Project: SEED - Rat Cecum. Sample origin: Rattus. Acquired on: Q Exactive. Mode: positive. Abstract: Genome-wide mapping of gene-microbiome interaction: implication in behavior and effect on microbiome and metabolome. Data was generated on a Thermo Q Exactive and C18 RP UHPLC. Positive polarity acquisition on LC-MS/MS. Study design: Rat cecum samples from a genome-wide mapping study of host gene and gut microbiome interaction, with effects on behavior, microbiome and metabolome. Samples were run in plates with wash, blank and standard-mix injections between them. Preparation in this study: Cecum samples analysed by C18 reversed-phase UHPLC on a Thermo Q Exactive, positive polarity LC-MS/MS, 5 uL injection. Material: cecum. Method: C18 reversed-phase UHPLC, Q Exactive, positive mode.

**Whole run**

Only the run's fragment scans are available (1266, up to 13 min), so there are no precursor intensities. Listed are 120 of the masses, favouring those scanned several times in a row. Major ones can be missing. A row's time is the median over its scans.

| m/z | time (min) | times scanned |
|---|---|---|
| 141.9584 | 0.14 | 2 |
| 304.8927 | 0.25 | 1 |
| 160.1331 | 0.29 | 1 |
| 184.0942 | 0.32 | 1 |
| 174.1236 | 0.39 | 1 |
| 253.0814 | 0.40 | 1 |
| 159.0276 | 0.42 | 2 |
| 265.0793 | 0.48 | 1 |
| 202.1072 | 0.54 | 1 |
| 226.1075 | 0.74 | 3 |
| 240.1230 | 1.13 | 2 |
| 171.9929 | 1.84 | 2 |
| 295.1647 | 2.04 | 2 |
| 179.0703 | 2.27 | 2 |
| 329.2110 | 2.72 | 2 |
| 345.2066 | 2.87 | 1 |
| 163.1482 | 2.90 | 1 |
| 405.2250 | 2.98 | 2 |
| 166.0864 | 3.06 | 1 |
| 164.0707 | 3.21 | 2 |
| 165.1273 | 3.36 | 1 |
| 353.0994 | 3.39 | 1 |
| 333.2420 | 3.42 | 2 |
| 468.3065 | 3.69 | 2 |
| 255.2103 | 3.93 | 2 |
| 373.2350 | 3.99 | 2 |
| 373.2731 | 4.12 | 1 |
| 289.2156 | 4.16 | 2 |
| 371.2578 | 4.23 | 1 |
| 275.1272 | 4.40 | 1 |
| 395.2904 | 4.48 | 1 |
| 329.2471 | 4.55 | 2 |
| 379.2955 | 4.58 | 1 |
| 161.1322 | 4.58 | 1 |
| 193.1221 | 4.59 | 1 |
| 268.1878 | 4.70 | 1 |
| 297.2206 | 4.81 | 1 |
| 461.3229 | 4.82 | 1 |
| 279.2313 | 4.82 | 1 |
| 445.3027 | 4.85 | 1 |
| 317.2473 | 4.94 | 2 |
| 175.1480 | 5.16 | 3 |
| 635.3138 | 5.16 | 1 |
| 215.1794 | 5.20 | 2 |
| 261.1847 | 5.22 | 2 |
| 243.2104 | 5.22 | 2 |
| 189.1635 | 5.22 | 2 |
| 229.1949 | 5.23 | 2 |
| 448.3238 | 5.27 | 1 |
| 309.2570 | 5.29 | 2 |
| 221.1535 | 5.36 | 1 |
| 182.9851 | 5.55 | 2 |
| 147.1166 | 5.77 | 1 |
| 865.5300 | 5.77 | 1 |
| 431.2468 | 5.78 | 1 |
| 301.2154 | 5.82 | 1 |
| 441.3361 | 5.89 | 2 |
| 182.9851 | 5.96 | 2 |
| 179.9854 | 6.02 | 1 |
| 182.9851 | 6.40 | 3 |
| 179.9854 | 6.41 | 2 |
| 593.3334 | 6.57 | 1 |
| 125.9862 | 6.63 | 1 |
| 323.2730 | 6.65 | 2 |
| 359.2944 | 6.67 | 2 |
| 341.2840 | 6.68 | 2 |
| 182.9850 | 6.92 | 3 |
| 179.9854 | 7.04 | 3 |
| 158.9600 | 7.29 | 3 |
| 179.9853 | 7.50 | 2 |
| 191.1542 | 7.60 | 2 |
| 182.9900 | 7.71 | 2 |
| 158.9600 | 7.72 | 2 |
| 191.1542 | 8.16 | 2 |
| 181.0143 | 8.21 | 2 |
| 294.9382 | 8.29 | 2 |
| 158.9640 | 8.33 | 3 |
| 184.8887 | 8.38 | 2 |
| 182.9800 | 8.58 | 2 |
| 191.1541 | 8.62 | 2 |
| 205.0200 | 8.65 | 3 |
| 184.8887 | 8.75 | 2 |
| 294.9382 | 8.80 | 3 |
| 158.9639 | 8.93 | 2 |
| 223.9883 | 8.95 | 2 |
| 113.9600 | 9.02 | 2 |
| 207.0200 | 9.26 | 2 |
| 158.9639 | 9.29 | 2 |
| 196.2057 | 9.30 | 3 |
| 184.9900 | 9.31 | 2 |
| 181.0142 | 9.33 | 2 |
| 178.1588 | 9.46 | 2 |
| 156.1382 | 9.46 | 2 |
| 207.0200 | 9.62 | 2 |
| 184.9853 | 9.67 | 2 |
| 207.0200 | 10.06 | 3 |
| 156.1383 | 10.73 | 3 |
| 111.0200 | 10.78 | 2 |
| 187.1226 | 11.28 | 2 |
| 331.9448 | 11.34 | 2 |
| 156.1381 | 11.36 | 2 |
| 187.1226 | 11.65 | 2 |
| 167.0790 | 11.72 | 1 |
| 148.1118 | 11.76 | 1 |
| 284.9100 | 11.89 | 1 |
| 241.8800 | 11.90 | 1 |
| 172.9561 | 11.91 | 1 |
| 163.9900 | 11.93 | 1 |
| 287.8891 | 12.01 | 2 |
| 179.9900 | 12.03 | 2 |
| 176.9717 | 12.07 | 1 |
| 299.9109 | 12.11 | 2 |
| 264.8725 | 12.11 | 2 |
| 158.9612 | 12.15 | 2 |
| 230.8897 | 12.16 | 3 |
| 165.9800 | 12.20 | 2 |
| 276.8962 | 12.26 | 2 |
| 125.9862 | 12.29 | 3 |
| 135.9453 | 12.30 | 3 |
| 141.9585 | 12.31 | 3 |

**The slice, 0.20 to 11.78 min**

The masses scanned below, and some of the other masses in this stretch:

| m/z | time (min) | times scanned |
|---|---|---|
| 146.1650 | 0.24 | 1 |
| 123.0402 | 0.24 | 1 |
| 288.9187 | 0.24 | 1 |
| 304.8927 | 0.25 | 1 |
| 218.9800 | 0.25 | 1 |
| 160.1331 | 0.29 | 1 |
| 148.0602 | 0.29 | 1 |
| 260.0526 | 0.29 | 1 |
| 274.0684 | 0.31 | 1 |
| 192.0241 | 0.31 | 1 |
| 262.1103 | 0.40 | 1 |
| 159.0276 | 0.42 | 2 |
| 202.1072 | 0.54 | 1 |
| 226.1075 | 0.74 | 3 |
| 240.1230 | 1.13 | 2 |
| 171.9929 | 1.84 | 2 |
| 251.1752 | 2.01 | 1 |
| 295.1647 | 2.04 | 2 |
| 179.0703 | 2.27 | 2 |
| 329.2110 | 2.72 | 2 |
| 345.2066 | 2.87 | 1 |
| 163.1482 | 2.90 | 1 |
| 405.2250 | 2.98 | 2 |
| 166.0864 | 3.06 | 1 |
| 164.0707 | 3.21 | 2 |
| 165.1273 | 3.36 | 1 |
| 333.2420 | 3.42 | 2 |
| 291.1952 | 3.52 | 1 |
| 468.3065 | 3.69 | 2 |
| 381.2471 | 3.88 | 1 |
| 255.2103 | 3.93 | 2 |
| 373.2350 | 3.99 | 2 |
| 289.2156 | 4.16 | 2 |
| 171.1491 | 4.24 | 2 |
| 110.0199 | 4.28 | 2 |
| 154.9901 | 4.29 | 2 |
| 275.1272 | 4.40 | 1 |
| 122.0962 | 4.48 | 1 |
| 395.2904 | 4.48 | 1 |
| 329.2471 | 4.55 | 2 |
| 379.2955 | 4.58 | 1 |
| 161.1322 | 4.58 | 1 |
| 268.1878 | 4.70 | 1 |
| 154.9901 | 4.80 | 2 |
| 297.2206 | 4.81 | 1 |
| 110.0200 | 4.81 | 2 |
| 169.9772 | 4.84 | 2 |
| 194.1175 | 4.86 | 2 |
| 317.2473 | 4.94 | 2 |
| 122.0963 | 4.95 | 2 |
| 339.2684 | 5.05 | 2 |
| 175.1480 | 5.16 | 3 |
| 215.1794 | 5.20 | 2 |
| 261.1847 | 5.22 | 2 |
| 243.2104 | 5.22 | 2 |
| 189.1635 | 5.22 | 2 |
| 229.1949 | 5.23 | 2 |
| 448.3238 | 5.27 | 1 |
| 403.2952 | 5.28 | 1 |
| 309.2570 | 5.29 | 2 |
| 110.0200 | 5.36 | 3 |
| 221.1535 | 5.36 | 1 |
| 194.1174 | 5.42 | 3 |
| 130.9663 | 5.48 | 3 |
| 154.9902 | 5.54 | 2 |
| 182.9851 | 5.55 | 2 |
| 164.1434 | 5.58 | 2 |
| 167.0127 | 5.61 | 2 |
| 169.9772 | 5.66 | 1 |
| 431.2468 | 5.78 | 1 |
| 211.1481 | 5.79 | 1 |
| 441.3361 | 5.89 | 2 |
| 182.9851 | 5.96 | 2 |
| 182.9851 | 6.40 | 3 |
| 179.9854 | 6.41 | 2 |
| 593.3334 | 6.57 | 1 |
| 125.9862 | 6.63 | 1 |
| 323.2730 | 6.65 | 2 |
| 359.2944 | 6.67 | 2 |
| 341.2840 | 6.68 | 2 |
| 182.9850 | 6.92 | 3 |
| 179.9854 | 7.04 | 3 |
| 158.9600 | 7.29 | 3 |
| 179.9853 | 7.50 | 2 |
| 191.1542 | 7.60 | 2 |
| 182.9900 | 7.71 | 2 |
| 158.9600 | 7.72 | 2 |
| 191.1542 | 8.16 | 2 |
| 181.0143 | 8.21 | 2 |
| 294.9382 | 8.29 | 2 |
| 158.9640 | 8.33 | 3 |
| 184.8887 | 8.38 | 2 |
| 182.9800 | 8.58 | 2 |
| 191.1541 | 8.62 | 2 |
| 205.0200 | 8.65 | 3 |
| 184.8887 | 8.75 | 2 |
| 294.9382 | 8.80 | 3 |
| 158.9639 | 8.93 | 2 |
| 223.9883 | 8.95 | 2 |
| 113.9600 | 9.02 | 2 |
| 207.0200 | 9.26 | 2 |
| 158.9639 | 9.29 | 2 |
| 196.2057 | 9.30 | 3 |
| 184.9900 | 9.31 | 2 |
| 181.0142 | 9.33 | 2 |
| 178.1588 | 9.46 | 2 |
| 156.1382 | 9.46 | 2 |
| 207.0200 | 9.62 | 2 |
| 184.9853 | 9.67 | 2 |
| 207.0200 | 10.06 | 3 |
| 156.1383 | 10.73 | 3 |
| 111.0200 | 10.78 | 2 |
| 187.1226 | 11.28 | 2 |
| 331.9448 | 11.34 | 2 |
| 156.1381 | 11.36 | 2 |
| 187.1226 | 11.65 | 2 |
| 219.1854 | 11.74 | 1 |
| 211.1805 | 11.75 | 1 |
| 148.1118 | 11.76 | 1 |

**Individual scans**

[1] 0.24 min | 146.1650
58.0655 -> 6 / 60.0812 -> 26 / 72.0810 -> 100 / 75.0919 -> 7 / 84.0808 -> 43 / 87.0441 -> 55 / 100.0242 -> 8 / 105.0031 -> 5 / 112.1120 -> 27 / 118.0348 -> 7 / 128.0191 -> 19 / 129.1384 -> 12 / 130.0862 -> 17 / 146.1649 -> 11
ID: Likely spermidine, NCCCCNCCCN (C7H19N3, [M+H]+).

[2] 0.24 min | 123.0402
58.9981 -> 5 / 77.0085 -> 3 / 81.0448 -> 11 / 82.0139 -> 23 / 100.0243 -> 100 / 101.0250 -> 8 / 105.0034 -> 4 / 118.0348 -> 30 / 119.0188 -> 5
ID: Likely magnesium adduct ion: MgC4H7N2O+.

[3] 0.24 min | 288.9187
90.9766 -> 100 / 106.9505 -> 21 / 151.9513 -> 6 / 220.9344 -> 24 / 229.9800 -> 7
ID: Reads as inorganic or metal-containing ion.

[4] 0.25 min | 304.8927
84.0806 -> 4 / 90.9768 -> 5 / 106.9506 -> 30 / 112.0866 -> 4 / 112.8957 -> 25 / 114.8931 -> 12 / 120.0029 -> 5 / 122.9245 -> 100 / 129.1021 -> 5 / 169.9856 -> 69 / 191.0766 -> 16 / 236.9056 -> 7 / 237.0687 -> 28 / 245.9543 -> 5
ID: Reads as inorganic or metal-containing ion.

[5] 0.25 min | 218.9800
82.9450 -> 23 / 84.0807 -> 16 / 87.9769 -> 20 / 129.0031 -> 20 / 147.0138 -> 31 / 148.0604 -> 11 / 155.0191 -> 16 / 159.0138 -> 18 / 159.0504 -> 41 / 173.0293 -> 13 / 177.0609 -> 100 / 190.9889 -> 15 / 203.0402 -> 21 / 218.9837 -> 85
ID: Reads as inorganic or metal-containing ion. A better scan would help confirm this.

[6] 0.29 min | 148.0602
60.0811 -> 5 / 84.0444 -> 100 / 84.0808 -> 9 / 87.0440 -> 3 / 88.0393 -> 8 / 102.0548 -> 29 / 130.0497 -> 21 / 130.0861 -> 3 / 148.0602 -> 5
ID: C5H9NO4, seen as [M+H]+. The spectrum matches glutamic acid, O=C(O)C(N)CCC(=O)O (MSI level 2). (Organic acids and derivatives > Carboxylic acids and derivatives).
Annotated peaks: 84.0444 = C4H6NO+; 102.0548 = C4H8NO2+; 130.0497 = C5H8NO3+; 148.0602 = C5H10NO4+ precursor

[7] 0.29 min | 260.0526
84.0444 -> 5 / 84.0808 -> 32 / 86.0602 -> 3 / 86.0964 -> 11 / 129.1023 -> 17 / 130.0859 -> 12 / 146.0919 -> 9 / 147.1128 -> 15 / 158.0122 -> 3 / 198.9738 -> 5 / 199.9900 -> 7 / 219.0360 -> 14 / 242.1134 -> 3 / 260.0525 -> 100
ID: Best ion formula, uncertain: C11H11NNaO5+. Another ion of the same compound would help confirm this.

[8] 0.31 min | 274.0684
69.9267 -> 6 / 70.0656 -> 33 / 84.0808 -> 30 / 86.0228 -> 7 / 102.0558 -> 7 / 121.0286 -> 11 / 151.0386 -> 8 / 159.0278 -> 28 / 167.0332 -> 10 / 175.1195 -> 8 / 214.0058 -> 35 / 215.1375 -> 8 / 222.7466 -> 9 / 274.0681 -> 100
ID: Best ion formula, uncertain: C9H17KNO6+. Another ion of the same compound would help confirm this.
Annotated peaks: 70.0656 = C4H8N+; 84.0808 = C5H10N+; 86.0228 = C3H4NO2+; 102.0558 = C4H8NO2+; 121.0286 = C7H5O2+; 151.0386 = C8H7O3+; 159.0278 = C6H7O5+; 167.0332 = C8H7O4+; 274.0681 = C9H17KNO6+ precursor

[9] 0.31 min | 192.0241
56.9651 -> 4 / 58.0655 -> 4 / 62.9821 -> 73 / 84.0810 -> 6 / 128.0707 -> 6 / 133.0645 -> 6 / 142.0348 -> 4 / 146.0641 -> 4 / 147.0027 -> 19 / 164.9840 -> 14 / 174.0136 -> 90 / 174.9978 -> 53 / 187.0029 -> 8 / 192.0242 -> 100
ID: Elutes with scan 6, and the two masses fit one molecule, C5H9NO4, as [M+H]+ there and [M+2Na-H]+ here. Going by this scan only: Losses from the precursor: NH3 to 174.9978, H2O to 174.0136, CH3NO to 147.0027, C5H7NO3 to 62.9821. No formula scored well. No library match.

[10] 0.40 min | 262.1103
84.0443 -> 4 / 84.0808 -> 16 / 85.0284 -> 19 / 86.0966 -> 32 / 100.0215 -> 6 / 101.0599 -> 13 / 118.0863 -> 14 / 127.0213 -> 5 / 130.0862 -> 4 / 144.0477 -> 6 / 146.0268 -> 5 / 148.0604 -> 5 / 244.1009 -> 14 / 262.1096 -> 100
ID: C11H20NO4S+ fits the precursor's mass; [M+H]+ of C11H19NO4S. Structure not assigned.
Annotated peaks: 84.0443 = C4H6NO+; 84.0808 = C5H10N+; 85.0284 = C4H5O2+; 86.0966 = C5H12N+; 100.0215 = C4H6NS+; 101.0599 = C5H9O2+; 118.0863 = C5H12NO2+; 127.0213 = C6H7OS+; 130.0862 = C6H12NO2+; 144.0477 = C6H10NOS+; 146.0268 = C5H8NO2S+; 148.0604 = C5H10NO4+; 244.1009 = C11H18NO3S+; 262.1096 = C11H20NO4S+ precursor

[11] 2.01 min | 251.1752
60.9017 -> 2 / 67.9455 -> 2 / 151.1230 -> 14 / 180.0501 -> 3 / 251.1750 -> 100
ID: Ion formula C14H23N2O2+; adduct and structure open.
Annotated peaks: 151.1230 = C9H15N2+; 251.1750 = C14H23N2O2+ precursor

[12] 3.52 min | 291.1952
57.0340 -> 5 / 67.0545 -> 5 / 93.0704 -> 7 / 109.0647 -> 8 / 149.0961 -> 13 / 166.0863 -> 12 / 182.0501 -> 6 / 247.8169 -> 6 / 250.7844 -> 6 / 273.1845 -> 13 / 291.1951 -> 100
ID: Ion formula C18H27O3+; adduct and structure open.
Structure candidates for C18H26O3 [M+H]+, most likely first: 0.22 CC12CCCC1C1=C(CC2)C2(C)CCC(O)CC2C(=O)O1; 0.16 oxabolone, CC12CCC3C4CCC(=O)C(O)=C4CCC3C1CCC2O; 0.07 CC12CC(O)C3C4CCC(=O)C=C4CCC3C1CCC2O; 0.55 not listed
Annotated peaks: 57.0340 = C3H5O+; 67.0545 = C5H7+; 93.0704 = C7H9+; 109.0647 = C7H9O+; 149.0961 = C10H13O+; 273.1845 = C18H25O2+; 291.1951 = C18H27O3+ precursor

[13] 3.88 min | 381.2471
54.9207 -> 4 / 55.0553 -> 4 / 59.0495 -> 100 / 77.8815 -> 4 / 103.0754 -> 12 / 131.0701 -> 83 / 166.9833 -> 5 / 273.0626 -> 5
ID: Likely formula C18H36O8 ([M+H]+, ion C18H37O8+). Likely class: Organooxygen compounds.
Structure candidates for C18H36O8 [M+H]+, most likely first: 0.18 CC(O)COC(C)COC(C)COC(C)COC(C)COC(C)C(=O)O (in silico); 0.05 CC(O)COC(C)COC(C)COC(C)C(=O)OC(C)COC(C)CO; 0.03 CC(O)COC(C)COC(C)COC(C)COC(C)COCCC(=O)O; 0.74 not listed
Annotated peaks: 59.0495 = C3H7O+; 103.0754 = C5H11O2+; 131.0701 = C6H11O3+

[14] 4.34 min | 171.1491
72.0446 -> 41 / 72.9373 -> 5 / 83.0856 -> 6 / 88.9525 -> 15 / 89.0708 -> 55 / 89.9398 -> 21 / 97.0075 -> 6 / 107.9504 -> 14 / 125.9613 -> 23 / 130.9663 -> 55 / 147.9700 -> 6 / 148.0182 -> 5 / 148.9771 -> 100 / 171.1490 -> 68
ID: Best ion formula, uncertain: C9H19N2O+. Some main peaks are unassigned, so the spectrum may be mixed.

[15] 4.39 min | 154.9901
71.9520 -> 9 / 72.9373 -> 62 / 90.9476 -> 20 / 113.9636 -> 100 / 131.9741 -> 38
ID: Reads as inorganic or metal-containing ion.

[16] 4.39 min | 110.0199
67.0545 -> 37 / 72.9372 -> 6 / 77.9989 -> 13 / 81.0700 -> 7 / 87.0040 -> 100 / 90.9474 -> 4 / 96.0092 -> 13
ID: Reads as inorganic or metal-containing ion. A better scan would help confirm this.

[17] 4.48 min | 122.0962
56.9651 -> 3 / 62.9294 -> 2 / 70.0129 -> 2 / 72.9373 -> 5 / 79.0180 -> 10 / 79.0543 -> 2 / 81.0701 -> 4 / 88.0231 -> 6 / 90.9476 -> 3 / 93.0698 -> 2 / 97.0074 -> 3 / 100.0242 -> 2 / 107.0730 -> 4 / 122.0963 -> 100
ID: Ion formula C8H12N+; adduct and structure open.

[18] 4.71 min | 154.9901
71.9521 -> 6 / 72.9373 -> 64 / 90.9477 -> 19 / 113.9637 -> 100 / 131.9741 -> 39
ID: Reads as inorganic or metal-containing ion.

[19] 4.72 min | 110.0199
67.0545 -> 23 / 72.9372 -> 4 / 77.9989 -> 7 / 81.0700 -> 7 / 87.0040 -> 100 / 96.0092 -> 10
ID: No formula scored well. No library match.

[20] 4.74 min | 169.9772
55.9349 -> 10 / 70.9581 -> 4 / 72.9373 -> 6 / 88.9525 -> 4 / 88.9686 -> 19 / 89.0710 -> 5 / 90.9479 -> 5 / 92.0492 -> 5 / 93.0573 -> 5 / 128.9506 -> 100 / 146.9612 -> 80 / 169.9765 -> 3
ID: Reads as inorganic or metal-containing ion.

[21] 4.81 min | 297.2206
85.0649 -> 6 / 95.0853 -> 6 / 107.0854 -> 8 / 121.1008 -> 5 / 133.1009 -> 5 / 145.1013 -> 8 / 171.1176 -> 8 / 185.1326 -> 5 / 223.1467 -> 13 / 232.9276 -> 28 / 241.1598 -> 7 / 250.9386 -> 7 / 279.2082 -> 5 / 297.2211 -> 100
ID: Ion formula C21H29O+; adduct and structure open. A better scan would help confirm this.

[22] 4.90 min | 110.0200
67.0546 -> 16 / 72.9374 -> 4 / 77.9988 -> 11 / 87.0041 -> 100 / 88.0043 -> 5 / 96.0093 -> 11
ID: Reads as inorganic or metal-containing ion. A better scan would help confirm this.

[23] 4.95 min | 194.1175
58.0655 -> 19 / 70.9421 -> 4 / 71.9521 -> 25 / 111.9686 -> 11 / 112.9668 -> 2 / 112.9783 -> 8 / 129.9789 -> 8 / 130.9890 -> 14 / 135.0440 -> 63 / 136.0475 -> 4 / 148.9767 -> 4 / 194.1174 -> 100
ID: Likely formula C11H16NO2 ([M]+, ion C11H16NO2+).
Structure candidates for C11H16NO2 [M]+, most likely first: 0.48 (4-carboxyphenyl)methyl-trimethylazanium, C[N+](C)(C)Cc1ccc(C(=O)O)cc1; 0.03 (3-carboxyphenyl)methyl-trimethylazanium, C[N+](C)(C)Cc1cccc(C(=O)O)c1; 0.49 not listed
Annotated peaks: 58.0655 = C3H8N+; 135.0440 = C8H7O2+; 194.1174 = C11H16NO2+ precursor

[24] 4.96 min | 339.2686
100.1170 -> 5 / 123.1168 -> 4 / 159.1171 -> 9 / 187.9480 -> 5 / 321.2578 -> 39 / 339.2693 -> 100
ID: Best ion formula, uncertain: C24H35O+. A better scan would help confirm this.
Annotated peaks: 123.1168 = C9H15+; 159.1171 = C12H15+; 321.2578 = C24H33+; 339.2693 = C24H35O+ precursor

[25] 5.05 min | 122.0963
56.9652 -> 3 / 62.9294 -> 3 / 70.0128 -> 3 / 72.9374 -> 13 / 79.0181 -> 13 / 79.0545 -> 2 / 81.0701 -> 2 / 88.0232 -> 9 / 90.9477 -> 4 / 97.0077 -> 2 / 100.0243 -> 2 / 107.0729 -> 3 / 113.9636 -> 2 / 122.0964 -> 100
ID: Ion formula C8H12N+; adduct and structure open. A better scan would help confirm this.

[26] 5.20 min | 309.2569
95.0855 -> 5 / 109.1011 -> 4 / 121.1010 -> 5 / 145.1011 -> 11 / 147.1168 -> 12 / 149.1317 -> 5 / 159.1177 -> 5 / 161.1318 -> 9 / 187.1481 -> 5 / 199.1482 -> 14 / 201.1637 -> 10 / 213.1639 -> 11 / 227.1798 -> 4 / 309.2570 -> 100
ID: Ion formula C23H33+; adduct and structure open. A better scan would help confirm this.
Annotated peaks: 95.0855 = C7H11+; 109.1011 = C8H13+; 121.1010 = C9H13+; 145.1011 = C11H13+; 147.1168 = C11H15+; 149.1317 = C11H17+; 159.1177 = C12H15+; 161.1318 = C12H17+; 187.1481 = C14H19+; 199.1482 = C15H19+; 201.1637 = C15H21+; 213.1639 = C16H21+; 227.1798 = C17H23+; 309.2570 = C23H33+ precursor

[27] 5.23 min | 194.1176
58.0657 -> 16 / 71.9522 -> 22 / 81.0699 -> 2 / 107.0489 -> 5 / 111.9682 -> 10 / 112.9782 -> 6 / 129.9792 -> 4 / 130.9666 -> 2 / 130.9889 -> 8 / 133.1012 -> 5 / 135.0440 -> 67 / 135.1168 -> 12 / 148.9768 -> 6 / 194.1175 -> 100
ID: Likely formula C11H16NO2 ([M]+, ion C11H16NO2+).
Structure candidates for C11H16NO2 [M]+, most likely first: 0.48 (4-carboxyphenyl)methyl-trimethylazanium, C[N+](C)(C)Cc1ccc(C(=O)O)cc1; 0.03 (3-carboxyphenyl)methyl-trimethylazanium, C[N+](C)(C)Cc1cccc(C(=O)O)c1; 0.49 not listed
Annotated peaks: 58.0657 = C3H8N+; 107.0489 = C7H7O+; 133.1012 = C10H13+; 135.0440 = C8H7O2+; 135.1168 = C10H15+; 194.1175 = C11H16NO2+ precursor

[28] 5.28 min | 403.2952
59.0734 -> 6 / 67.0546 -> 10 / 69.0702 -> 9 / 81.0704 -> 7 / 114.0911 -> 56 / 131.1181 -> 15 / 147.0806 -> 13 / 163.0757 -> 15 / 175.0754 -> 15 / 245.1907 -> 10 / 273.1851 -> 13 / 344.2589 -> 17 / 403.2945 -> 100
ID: Best ion formula, uncertain: C24H39N2O3+.
Annotated peaks: 67.0546 = C5H7+; 69.0702 = C5H9+; 81.0704 = C6H9+; 114.0911 = C6H12NO+; 131.1181 = C6H15N2O+; 147.0806 = C10H11O+; 163.0757 = C10H11O2+; 175.0754 = C11H11O2+; 245.1907 = C17H25O+; 273.1851 = C18H25O2+; 344.2589 = C22H34NO2+; 403.2945 = C24H39N2O3+ precursor

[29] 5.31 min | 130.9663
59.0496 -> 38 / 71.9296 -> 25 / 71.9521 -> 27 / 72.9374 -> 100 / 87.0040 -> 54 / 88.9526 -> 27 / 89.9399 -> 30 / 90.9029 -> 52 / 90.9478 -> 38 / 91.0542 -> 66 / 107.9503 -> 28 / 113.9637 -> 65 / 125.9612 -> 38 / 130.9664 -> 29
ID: Reads as inorganic or metal-containing ion.

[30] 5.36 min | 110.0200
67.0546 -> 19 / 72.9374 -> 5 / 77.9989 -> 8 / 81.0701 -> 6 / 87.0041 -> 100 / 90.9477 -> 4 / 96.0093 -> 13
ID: Reads as inorganic or metal-containing ion. A better scan would help confirm this.

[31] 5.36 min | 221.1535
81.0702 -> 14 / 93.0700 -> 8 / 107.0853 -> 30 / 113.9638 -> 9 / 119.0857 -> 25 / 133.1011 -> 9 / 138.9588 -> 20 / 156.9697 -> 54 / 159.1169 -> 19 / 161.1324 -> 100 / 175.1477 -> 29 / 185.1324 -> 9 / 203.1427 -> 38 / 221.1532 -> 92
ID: Likely formula C14H20O2 ([M+H]+, ion C14H21O2+).
Structure candidates for C14H20O2 [M+H]+, most likely first: 0.10 C=C1CCCC2(C)CC3OC(=O)CC3CC12; 0.90 not listed
Annotated peaks: 81.0702 = C6H9+; 93.0700 = C7H9+; 107.0853 = C8H11+; 119.0857 = C9H11+; 133.1011 = C10H13+; 159.1169 = C12H15+; 161.1324 = C12H17+; 175.1477 = C13H19+; 185.1324 = C14H17+; 203.1427 = C14H19O+; 221.1532 = C14H21O2+ precursor

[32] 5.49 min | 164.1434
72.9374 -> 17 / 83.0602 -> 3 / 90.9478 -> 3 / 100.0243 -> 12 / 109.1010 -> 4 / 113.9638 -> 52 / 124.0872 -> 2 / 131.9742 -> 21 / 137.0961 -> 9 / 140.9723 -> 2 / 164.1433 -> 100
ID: Best ion formula, uncertain: C11H18N+. Another ion of the same compound would help confirm this. Some main peaks are unassigned, so the spectrum may be mixed.

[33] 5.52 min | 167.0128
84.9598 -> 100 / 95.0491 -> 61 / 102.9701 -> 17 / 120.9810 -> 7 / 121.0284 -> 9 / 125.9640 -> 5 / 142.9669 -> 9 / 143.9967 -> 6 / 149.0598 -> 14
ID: Reads as inorganic or metal-containing ion.

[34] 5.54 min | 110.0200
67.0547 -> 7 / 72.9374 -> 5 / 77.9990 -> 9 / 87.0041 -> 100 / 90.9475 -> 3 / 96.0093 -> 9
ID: Reads as inorganic or metal-containing ion. A better scan would help confirm this.

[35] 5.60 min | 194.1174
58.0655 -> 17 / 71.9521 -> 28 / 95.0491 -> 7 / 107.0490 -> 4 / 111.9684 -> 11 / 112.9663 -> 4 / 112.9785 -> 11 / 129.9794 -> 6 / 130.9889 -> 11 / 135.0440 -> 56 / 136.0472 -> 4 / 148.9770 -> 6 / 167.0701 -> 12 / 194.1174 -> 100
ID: Likely formula C11H16NO2 ([M]+, ion C11H16NO2+).

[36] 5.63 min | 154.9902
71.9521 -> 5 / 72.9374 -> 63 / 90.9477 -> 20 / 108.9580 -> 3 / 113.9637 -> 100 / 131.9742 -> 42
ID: Reads as inorganic or metal-containing ion.

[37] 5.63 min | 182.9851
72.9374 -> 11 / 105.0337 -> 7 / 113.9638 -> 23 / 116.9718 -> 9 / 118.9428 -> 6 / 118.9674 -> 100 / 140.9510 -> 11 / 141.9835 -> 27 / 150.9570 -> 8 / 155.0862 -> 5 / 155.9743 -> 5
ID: Reads as inorganic or metal-containing ion.

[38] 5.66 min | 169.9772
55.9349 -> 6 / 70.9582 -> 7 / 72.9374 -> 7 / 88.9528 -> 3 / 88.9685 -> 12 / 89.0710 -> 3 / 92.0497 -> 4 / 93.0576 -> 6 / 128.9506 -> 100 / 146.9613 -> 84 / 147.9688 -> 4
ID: Reads as inorganic or metal-containing ion.

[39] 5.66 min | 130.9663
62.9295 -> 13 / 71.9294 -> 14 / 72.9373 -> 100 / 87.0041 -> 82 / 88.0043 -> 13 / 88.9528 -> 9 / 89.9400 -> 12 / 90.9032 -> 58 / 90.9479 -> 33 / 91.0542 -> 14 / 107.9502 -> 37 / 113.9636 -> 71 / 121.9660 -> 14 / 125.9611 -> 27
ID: Reads as inorganic or metal-containing ion.

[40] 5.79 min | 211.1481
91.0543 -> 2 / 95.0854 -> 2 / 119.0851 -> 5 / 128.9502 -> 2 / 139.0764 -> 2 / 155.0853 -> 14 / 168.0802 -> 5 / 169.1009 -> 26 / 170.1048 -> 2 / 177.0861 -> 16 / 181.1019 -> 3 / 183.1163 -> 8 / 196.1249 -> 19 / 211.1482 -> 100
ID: Ion formula C16H19+; adduct and structure open.
Annotated peaks: 91.0543 = C7H7+; 95.0854 = C7H11+; 119.0851 = C9H11+; 155.0853 = C12H11+; 169.1009 = C13H13+; 181.1019 = C14H13+; 183.1163 = C14H15+; 196.1249 = C15H16+•; 211.1482 = C16H19+ precursor

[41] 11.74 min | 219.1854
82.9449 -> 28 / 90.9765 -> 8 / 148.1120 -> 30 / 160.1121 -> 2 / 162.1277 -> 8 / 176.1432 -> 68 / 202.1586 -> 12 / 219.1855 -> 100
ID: Likely formula C14H22N2 ([M+H]+, ion C14H23N2+).
Annotated peaks: 148.1120 = C10H14N+; 162.1277 = C11H16N+; 176.1432 = C12H18N+; 202.1586 = C14H20N+; 219.1855 = C14H23N2+ precursor

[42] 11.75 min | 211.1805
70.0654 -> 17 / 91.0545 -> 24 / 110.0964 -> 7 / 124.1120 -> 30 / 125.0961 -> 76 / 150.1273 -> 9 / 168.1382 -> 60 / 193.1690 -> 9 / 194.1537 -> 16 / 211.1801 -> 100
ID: Likely formula C12H22N2O ([M+H]+, ion C12H23N2O+).
Annotated peaks: 70.0654 = C4H8N+; 91.0545 = C7H7+; 110.0964 = C7H12N+; 124.1120 = C8H14N+; 125.0961 = C8H13O+; 150.1273 = C10H16N+; 168.1382 = C10H18NO+; 193.1690 = C12H21N2+; 194.1537 = C12H20NO+; 211.1801 = C12H23N2O+ precursor

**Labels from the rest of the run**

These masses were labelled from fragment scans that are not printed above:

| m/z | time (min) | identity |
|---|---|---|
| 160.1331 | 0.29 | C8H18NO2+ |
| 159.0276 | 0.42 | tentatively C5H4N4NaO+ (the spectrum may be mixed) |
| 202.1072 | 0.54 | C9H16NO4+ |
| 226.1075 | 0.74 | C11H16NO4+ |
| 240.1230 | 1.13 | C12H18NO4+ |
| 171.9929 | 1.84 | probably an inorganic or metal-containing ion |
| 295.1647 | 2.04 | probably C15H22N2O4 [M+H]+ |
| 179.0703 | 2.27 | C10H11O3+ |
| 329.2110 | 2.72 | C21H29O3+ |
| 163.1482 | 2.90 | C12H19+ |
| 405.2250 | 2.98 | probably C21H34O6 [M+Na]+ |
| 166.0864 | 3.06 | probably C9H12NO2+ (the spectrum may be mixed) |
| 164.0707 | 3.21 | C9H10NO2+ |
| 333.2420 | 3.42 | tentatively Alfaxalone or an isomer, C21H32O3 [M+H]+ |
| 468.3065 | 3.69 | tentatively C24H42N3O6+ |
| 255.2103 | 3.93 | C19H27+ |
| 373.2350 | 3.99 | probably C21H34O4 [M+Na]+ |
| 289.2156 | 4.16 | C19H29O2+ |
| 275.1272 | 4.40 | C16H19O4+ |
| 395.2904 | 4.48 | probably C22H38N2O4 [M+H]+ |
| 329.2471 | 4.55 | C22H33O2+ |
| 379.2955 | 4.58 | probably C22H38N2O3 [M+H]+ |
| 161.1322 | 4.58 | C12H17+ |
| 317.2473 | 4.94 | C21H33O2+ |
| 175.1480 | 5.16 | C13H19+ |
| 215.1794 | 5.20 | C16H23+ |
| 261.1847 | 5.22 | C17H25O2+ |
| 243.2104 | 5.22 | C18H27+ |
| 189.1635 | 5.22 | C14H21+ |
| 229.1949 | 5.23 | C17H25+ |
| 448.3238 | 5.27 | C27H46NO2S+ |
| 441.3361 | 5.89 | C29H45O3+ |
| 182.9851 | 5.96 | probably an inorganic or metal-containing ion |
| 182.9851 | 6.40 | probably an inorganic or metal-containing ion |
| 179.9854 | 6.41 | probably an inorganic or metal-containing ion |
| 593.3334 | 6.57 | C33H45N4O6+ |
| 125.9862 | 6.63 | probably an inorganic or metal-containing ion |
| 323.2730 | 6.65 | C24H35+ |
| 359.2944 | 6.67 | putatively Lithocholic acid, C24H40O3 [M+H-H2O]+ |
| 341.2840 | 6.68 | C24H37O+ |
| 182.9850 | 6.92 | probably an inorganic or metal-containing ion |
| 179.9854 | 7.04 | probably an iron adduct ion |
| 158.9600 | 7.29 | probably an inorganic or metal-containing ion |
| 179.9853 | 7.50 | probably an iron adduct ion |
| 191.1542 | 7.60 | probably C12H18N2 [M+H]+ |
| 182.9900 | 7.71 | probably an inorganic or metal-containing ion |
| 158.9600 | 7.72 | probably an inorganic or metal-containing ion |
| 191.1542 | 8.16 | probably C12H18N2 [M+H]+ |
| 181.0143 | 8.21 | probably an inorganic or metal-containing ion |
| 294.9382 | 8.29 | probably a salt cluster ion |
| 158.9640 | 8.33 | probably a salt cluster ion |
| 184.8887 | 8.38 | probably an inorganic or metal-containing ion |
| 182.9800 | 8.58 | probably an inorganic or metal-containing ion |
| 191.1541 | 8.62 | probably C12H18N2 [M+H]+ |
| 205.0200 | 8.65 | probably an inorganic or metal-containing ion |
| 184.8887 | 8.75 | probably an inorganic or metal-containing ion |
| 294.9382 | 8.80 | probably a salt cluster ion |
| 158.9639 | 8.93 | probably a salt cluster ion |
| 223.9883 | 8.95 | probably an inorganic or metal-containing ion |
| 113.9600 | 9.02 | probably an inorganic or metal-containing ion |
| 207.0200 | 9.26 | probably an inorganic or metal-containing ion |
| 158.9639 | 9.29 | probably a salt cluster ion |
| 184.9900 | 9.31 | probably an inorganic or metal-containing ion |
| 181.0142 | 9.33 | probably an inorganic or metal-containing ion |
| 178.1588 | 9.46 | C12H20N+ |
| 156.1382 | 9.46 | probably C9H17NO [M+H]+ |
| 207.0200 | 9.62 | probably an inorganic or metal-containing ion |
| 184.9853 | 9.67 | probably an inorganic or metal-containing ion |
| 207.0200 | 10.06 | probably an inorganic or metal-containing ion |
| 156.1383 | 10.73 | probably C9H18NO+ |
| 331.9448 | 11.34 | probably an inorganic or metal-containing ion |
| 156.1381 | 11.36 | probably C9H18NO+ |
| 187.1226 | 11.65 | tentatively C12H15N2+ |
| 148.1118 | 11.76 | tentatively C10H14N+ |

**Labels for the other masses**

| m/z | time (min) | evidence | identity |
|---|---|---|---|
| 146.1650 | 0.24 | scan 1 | likely spermidine, C7H19N3 [M+H]+ |
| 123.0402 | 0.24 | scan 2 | probably a magnesium adduct ion |
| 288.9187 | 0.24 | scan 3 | probably an inorganic or metal-containing ion |
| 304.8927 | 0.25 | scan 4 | probably an inorganic or metal-containing ion |
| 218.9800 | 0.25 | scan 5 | probably an inorganic or metal-containing ion |
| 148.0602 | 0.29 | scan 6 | putatively glutamic acid, C5H9NO4 [M+H]+ |
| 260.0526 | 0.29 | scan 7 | tentatively C11H11NNaO5+ |
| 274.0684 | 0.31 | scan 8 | tentatively C9H17KNO6+ |
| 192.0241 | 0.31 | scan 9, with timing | probably [M+2Na-H]+ of the molecule that gives 148.0602 (putatively glutamic acid) |
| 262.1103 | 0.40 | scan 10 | probably C11H19NO4S [M+H]+ |
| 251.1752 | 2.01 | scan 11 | C14H23N2O2+ |
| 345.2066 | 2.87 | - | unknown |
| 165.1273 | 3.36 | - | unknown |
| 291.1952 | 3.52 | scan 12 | C18H27O3+ |
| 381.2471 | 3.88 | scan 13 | probably C18H36O8 [M+H]+ |
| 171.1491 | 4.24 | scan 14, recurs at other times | tentatively C9H19N2O+ (the spectrum may be mixed) (perhaps background, or a peak's tail) |
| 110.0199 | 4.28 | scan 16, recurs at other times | probably an inorganic or metal-containing ion (perhaps background, or a peak's tail) |
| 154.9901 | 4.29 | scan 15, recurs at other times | probably an inorganic or metal-containing ion (perhaps background, or a peak's tail) |
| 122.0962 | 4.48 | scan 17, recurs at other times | probably C8H12N+ (perhaps background, or a peak's tail) |
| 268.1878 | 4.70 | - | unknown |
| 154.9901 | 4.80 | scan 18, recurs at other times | probably an inorganic or metal-containing ion (perhaps background, or a peak's tail) |
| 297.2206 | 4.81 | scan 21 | probably C21H29O+ |
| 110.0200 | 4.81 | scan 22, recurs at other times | probably an inorganic or metal-containing ion (perhaps background, or a peak's tail) |
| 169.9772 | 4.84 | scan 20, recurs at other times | probably an inorganic or metal-containing ion (perhaps background, or a peak's tail) |
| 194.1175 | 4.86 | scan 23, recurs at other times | probably C11H16NO2 [M]+ (perhaps background, or a peak's tail) |
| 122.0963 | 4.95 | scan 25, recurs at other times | probably C8H12N+ (perhaps background, or a peak's tail) |
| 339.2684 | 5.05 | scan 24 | tentatively C24H35O+ |
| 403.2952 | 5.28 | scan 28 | tentatively C24H39N2O3+ |
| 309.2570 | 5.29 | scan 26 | probably C23H33+ |
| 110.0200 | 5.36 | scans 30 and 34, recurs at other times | probably an inorganic or metal-containing ion (perhaps background, or a peak's tail) |
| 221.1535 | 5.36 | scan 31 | probably C14H20O2 [M+H]+ |
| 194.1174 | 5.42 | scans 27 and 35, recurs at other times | probably C11H16NO2 [M]+ (perhaps background, or a peak's tail) |
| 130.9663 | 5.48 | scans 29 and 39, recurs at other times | probably an inorganic or metal-containing ion (perhaps background, or a peak's tail) |
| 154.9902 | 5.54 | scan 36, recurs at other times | probably an inorganic or metal-containing ion (perhaps background, or a peak's tail) |
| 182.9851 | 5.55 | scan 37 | probably an inorganic or metal-containing ion |
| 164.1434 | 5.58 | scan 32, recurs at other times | tentatively C11H18N+ (the spectrum may be mixed) (perhaps background, or a peak's tail) |
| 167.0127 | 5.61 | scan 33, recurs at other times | probably an inorganic or metal-containing ion (perhaps background, or a peak's tail) |
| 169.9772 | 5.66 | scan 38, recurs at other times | probably an inorganic or metal-containing ion (perhaps background, or a peak's tail) |
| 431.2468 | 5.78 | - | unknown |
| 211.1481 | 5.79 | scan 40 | C16H19+ |
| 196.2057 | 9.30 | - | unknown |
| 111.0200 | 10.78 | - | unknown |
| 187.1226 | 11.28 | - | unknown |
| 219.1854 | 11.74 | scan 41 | probably C14H22N2 [M+H]+ |
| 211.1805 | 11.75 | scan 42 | probably C12H22N2O [M+H]+ |

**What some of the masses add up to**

- At 0.29 min, 2 masses probably come from one molecule, putatively glutamic acid (C5H9NO4): 148.0602 [M+H]+ and 192.0241 [M+2Na-H]+.